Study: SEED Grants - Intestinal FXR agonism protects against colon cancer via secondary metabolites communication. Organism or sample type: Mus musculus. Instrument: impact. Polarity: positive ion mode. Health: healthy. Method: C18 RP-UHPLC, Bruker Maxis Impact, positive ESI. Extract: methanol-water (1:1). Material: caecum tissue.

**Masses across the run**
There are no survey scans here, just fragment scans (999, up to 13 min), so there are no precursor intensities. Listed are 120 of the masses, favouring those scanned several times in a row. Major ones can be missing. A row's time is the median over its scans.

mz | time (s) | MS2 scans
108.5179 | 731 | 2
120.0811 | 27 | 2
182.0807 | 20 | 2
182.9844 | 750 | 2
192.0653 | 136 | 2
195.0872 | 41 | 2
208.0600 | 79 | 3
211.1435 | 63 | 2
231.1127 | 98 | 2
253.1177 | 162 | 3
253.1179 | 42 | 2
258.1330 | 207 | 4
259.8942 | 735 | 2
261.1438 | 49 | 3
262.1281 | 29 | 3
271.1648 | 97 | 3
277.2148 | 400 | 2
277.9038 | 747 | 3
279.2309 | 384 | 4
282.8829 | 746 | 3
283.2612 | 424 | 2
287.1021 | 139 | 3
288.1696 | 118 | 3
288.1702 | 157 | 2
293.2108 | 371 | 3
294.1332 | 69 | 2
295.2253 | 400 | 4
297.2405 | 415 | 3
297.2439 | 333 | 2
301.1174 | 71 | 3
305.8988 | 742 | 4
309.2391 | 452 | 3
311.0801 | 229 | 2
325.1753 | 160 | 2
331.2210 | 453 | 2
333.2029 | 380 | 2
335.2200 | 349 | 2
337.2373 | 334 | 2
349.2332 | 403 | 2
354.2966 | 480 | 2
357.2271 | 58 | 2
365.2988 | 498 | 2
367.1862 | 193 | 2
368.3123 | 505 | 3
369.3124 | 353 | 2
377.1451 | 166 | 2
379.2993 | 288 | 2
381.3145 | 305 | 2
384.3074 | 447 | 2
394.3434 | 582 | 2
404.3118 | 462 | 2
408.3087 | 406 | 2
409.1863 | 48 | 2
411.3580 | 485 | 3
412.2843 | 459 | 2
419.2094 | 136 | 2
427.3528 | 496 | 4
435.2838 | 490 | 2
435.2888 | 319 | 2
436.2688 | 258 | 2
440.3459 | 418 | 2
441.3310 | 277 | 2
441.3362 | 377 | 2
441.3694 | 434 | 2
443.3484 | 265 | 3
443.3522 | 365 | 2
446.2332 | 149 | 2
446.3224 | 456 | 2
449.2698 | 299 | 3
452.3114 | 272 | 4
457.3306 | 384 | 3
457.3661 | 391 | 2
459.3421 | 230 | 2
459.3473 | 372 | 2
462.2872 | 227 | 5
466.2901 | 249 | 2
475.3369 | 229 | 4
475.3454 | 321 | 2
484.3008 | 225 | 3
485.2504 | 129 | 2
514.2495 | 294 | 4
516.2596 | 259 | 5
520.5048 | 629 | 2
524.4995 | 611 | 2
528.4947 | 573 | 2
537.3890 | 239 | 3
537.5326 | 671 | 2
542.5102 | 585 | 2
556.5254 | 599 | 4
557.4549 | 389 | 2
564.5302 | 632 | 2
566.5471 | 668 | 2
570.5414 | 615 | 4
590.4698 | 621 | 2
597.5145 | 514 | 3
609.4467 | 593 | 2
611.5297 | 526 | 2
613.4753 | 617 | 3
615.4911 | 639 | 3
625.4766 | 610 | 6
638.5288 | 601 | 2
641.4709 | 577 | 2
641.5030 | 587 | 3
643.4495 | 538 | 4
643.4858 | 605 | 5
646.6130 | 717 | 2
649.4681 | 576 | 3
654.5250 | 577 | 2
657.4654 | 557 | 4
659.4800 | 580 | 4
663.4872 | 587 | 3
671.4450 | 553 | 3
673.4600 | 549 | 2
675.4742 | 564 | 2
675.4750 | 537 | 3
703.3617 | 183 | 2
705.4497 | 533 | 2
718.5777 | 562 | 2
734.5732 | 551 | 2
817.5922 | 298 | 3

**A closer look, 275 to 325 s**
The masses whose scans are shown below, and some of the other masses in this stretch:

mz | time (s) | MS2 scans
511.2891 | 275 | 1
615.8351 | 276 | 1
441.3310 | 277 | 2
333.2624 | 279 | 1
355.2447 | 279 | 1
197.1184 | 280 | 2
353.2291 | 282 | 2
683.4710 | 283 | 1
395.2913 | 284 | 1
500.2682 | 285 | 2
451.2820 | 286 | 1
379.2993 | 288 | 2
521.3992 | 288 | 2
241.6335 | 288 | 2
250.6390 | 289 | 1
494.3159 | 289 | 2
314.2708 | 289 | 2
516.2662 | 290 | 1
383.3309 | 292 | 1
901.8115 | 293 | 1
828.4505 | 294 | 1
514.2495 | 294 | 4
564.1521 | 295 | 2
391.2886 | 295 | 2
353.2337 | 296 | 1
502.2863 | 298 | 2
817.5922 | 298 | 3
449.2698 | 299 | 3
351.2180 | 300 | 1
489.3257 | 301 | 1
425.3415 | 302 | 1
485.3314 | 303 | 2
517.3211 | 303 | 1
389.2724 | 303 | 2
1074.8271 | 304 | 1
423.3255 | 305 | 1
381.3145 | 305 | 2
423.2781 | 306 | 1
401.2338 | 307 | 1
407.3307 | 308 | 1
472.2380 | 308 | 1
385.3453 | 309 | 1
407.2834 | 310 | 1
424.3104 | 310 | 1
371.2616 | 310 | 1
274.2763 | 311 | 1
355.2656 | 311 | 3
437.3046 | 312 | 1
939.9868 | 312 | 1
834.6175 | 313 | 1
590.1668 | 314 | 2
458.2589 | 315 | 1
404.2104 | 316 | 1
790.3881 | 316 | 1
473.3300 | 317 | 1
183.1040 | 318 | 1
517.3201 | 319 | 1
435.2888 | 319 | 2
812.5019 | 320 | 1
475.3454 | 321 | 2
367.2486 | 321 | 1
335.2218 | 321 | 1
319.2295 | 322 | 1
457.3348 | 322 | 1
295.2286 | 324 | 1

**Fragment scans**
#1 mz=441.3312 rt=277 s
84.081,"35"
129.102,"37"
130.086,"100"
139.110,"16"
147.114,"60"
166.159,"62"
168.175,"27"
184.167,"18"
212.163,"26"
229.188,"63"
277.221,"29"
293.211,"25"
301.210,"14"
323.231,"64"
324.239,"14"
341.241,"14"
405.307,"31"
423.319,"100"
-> Tentative composition C24H45N2O5+.
Annotated peaks: 84.081 = C5H10N+ | 129.102 = C6H13N2O+ | 130.086 = C6H12NO2+ | 139.110 = C9H15O+ | 166.159 = C11H20N+ | 168.175 = C11H22N+ | 184.167 = C11H22NO+ | 212.163 = C12H22NO2+ | 229.188 = C12H25N2O2+ | 293.211 = C18H29O3+ | 301.210 = C15H29N2O4+ | 323.231 = C18H31N2O3+ | 341.241 = C18H33N2O4+ | 405.307 = C24H41N2O3+ (loss of 2 H2O) | 423.319 = C24H43N2O4+ (loss of H2O)

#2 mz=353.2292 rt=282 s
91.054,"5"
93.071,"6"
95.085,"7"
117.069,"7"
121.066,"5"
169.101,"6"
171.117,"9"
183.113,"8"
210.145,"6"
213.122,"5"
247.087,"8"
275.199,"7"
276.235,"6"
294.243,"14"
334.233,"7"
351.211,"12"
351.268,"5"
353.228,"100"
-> The ion is C20H33O5+. A better scan would help confirm this.

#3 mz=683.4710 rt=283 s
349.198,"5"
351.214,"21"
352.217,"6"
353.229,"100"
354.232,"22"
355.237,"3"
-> Tentative composition C36H68NaO10+.

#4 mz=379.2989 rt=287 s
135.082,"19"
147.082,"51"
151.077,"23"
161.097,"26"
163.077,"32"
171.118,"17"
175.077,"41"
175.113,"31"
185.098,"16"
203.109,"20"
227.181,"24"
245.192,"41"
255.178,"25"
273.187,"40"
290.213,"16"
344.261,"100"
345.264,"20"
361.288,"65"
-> Tentative composition C22H39N2O3+.

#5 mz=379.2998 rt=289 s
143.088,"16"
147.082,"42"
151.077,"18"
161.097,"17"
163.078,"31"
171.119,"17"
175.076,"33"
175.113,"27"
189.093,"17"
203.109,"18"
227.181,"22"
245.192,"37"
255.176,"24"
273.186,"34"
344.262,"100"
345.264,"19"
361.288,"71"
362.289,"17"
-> Mass differences fit H2O to 361.288, H2O + NH3 to 344.262.

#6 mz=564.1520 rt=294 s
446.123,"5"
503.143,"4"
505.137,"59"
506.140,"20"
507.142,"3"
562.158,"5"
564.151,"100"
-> Formula candidates: C35H22N3O5+ 0.14.

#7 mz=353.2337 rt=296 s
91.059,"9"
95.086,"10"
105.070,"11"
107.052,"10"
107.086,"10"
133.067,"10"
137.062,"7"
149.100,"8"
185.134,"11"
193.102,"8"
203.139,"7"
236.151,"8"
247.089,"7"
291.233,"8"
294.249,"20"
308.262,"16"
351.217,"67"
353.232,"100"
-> Tentative composition C20H33O5+. A better scan would help confirm this.

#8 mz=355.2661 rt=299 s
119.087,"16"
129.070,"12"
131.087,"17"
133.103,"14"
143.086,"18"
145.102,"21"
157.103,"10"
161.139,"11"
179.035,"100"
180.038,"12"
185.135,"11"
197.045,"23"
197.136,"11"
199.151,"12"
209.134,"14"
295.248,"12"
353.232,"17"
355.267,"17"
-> Tentative composition C24H35O2+. Much of the strong signal is not assigned to this ion.

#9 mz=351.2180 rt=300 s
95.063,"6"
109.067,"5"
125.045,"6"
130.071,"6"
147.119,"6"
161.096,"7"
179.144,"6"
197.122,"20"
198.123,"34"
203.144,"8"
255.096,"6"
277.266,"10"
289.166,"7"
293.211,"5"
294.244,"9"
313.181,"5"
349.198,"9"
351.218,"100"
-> Not annotated.

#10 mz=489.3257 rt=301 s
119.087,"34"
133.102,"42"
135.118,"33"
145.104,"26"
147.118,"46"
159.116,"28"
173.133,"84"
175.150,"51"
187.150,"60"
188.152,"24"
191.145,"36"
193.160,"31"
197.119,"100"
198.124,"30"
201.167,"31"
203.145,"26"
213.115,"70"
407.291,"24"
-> Low-mass fragments fit 135.118 C10H15+.

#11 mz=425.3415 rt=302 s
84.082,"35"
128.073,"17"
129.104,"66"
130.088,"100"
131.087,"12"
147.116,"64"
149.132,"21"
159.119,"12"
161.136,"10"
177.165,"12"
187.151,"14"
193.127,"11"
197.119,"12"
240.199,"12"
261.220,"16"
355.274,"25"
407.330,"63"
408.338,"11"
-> Mass differences fit H2O to 407.330. Low-mass fragments fit 149.132 C11H17+, 84.082 C5H10N+.

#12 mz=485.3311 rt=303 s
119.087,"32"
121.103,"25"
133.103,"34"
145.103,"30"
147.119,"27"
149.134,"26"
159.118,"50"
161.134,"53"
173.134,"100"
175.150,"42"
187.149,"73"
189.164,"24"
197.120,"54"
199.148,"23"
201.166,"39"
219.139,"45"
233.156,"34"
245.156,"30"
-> Low-mass fragments fit 149.134 C11H17+, 121.103 C9H13+.

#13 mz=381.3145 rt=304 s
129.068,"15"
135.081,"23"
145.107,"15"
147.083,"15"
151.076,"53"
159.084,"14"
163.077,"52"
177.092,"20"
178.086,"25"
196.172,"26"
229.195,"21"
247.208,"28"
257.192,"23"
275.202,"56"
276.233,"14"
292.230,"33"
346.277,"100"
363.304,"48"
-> Tentative composition C22H41N2O3+.
Annotated peaks: 129.068 = C10H9+ | 135.081 = C9H11O+ | 151.076 = C9H11O2+ | 163.077 = C10H11O2+ | 177.092 = C11H13O2+ | 178.086 = C10H12NO2+ | 276.233 = C18H30NO+ | 346.277 = C22H36NO2+ (loss of H2O + NH3)

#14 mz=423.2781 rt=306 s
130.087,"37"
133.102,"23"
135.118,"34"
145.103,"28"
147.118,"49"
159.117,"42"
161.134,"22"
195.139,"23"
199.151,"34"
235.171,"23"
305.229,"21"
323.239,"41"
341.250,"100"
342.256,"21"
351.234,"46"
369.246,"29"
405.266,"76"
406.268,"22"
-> Mass differences fit H2O to 405.266, 3 H2O to 369.246.

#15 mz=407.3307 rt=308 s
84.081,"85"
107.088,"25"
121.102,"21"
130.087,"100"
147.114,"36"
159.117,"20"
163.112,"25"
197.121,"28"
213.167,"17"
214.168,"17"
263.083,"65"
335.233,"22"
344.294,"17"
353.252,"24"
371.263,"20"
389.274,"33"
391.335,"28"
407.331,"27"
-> Low-mass fragments fit 121.102 C9H13+, 84.081 C5H10N+.

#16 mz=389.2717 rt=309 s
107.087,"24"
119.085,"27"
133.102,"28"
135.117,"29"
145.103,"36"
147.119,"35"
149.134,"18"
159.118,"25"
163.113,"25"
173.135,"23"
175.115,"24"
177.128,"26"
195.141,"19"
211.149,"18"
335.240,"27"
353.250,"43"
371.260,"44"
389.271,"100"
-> Formula candidates: C21H41O4S+ 0.23. Mass differences fit H2O to 371.260, 2 H2O to 353.250, 3 H2O to 335.240. Low-mass fragments fit 135.117 C10H15+, 107.087 C8H11+.

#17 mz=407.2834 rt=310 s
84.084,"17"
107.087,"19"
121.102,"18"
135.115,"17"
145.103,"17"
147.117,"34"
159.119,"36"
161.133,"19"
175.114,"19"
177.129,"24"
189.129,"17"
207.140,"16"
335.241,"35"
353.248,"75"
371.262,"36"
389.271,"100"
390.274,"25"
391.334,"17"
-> Mass differences fit H2O to 389.271, 2 H2O to 371.262. Low-mass fragments fit 121.102 C9H13+.

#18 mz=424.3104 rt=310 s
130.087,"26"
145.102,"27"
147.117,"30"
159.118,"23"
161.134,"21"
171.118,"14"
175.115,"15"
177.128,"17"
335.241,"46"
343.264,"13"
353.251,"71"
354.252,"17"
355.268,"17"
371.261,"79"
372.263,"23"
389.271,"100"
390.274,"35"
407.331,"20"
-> Mass differences fit H2O + NH3 to 389.271.

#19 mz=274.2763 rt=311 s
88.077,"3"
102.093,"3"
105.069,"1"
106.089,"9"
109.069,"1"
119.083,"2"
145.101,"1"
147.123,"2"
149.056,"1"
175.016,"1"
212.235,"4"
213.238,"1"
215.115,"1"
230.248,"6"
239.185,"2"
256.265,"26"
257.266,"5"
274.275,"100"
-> Mass differences fit H2O to 256.265. Low-mass fragments fit 102.093 C5H12NO+, 88.077 C4H10NO+.

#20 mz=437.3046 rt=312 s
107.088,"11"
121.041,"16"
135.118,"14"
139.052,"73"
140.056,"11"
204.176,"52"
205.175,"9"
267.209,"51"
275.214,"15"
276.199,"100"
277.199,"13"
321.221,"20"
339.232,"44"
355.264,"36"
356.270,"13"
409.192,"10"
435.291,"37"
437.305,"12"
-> No annotation.

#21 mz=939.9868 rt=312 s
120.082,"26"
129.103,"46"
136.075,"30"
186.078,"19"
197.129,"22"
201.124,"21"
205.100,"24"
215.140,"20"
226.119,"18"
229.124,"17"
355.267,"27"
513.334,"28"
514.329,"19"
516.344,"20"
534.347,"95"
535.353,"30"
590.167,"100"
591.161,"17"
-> Low-mass fragments fit 129.103 C6H13N2O+.

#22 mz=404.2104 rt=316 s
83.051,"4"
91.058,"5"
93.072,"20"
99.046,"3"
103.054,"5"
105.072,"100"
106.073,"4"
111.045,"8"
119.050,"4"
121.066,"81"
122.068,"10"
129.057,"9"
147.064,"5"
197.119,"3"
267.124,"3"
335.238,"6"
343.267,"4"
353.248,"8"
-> Tentative composition C23H26N5O2+. A better scan would help confirm this. Much of the strong signal is not assigned to this ion.

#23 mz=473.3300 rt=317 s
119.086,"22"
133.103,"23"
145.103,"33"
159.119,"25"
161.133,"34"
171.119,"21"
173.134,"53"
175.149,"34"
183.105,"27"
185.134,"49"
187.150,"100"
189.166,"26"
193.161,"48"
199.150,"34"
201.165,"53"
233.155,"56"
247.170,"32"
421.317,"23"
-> Tentative composition C28H45N2O4+. Another ion of the same compound would help confirm this.
Annotated peaks: 119.086 = C9H11+ | 145.103 = C11H13+ | 161.133 = C12H17+ | 175.149 = C13H19+ | 185.134 = C14H17+ | 201.165 = C15H21+ | 233.155 = C15H21O2+ | 247.170 = C16H23O2+

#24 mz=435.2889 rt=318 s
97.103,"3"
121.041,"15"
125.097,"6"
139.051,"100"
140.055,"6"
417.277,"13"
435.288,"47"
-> Likely formula C24H38N2O5 ([M+H]+, ion C24H39N2O5+).
Annotated peaks: 121.041 = C6H5N2O+ | 125.097 = C8H13O+ | 139.051 = C6H7N2O2+ | 417.277 = C24H37N2O4+ (loss of H2O) | 435.288 = precursor
Structure candidates for C24H38N2O5 [M+H]+, most likely first: O=C(O)CCCCCCCCCCCCCCCCC(=O)Nc1ncccc1C(=O)O (in silico) (11%) | none of these (89%)

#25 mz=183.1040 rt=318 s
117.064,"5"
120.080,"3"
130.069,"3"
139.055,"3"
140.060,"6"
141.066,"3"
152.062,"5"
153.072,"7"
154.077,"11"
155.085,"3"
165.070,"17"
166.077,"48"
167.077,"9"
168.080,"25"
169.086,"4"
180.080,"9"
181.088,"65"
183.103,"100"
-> Formula candidates: C8H12FN4+ 0.11. Mass differences fit NH3 to 166.077.

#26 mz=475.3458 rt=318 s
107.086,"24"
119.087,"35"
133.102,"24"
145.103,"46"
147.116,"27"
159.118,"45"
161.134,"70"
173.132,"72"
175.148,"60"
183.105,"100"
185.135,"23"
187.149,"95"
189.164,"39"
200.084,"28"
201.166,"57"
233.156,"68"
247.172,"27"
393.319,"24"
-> Low-mass fragments fit 107.086 C8H11+.

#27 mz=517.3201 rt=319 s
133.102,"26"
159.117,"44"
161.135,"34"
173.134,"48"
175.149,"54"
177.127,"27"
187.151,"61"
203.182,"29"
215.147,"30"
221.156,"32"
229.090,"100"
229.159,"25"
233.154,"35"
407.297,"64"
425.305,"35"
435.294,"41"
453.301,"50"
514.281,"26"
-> Likely formula C30H44O7 ([M+H]+, ion C30H45O7+).

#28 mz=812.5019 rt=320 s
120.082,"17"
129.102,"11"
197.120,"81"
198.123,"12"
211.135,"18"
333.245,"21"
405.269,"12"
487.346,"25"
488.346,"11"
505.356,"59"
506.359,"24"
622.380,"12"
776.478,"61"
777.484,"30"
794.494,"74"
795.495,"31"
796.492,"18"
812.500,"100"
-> Mass differences fit H2O to 794.494, 2 H2O to 776.478.

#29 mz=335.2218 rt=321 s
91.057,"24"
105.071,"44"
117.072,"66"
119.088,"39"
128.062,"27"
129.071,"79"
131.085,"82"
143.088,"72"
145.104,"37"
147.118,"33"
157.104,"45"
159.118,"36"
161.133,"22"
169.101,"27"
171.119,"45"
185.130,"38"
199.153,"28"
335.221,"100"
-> The ion is C20H31O4+. Much of the strong signal is not assigned to this ion.

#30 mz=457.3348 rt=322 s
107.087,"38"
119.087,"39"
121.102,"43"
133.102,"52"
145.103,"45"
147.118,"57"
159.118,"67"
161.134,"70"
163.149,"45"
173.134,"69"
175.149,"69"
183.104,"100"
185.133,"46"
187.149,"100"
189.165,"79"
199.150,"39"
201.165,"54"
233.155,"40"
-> The ion is C29H45O4+.
Annotated peaks: 107.087 = C8H11+ | 121.102 = C9H13+ | 133.102 = C10H13+ | 147.118 = C11H15+ | 159.118 = C12H15+ | 163.149 = C12H19+ | 173.134 = C13H17+ | 175.149 = C13H19+ | 185.133 = C14H17+ | 187.149 = C14H19+ | 189.165 = C14H21+ | 199.150 = C15H19+ | 201.165 = C15H21+ | 233.155 = C15H21O2+
Structure candidates for C29H44O4 [M+H]+, most likely first: 30-Norhederagenin, C=C1CCC2(C(=O)O)CCC3(C)C(=CCC4C5(C)CCC(O)C(C)(CO)C5CCC43C)C2C1 (18%) | none of these (82%)

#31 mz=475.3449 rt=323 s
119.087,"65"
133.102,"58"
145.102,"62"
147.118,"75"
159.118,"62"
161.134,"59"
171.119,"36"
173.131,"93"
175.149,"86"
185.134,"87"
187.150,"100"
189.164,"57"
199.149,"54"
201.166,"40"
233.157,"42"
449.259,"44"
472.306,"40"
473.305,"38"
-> Tentative composition C29H47O5+. Another ion of the same compound would help confirm this.
Annotated peaks: 133.102 = C10H13+ | 145.102 = C11H13+ | 147.118 = C11H15+ | 173.131 = C13H17+ | 175.149 = C13H19+ | 185.134 = C14H17+ | 189.164 = C14H21+ | 199.149 = C15H19+

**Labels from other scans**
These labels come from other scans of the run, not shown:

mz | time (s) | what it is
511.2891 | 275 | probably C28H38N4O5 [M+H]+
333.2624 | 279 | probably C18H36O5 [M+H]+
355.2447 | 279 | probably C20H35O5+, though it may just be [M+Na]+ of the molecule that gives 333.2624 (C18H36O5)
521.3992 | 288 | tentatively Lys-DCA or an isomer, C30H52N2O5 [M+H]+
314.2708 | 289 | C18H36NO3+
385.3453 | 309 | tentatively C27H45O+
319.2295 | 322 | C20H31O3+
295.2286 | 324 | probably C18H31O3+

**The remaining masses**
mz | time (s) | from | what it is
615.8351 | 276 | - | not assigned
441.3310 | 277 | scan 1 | tentatively C24H45N2O5+
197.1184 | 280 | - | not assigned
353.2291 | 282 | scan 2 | probably C20H33O5+
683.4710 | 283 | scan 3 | tentatively C36H68NaO10+
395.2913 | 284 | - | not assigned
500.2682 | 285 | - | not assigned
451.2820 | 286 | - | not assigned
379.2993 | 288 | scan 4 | tentatively C22H39N2O3+
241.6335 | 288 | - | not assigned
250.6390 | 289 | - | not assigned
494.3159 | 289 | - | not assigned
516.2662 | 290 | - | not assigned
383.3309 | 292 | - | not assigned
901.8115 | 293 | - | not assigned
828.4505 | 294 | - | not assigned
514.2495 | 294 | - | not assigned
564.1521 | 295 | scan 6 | not assigned
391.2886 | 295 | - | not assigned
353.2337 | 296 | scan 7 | tentatively C20H33O5+
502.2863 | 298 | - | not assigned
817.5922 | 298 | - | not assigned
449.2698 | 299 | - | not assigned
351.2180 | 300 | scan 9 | not assigned
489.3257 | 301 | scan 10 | not assigned
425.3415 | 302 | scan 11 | not assigned
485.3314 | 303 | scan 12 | not assigned
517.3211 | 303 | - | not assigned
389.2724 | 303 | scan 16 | not assigned
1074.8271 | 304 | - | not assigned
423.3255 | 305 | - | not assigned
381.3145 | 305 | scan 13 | tentatively C22H41N2O3+
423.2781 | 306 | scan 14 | not assigned
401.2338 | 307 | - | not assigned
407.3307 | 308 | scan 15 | not assigned
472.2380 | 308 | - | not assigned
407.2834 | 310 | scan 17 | not assigned
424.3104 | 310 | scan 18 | not assigned
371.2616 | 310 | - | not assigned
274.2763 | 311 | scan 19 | not assigned
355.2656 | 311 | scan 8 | tentatively C24H35O2+ (the spectrum may be mixed)
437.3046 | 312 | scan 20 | not assigned
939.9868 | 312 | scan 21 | not assigned
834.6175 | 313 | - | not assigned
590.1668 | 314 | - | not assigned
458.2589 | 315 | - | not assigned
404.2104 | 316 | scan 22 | tentatively C23H26N5O2+ (the spectrum may be mixed)
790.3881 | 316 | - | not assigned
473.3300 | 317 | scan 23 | tentatively C28H45N2O4+
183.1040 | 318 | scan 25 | not assigned
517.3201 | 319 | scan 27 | probably C30H44O7 [M+H]+
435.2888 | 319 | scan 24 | probably C24H38N2O5 [M+H]+
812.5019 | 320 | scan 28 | not assigned
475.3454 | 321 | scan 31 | tentatively C29H47O5+
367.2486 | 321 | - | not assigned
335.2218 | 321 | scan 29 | probably C20H31O4+ (the spectrum may be mixed)
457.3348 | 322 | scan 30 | C29H45O4+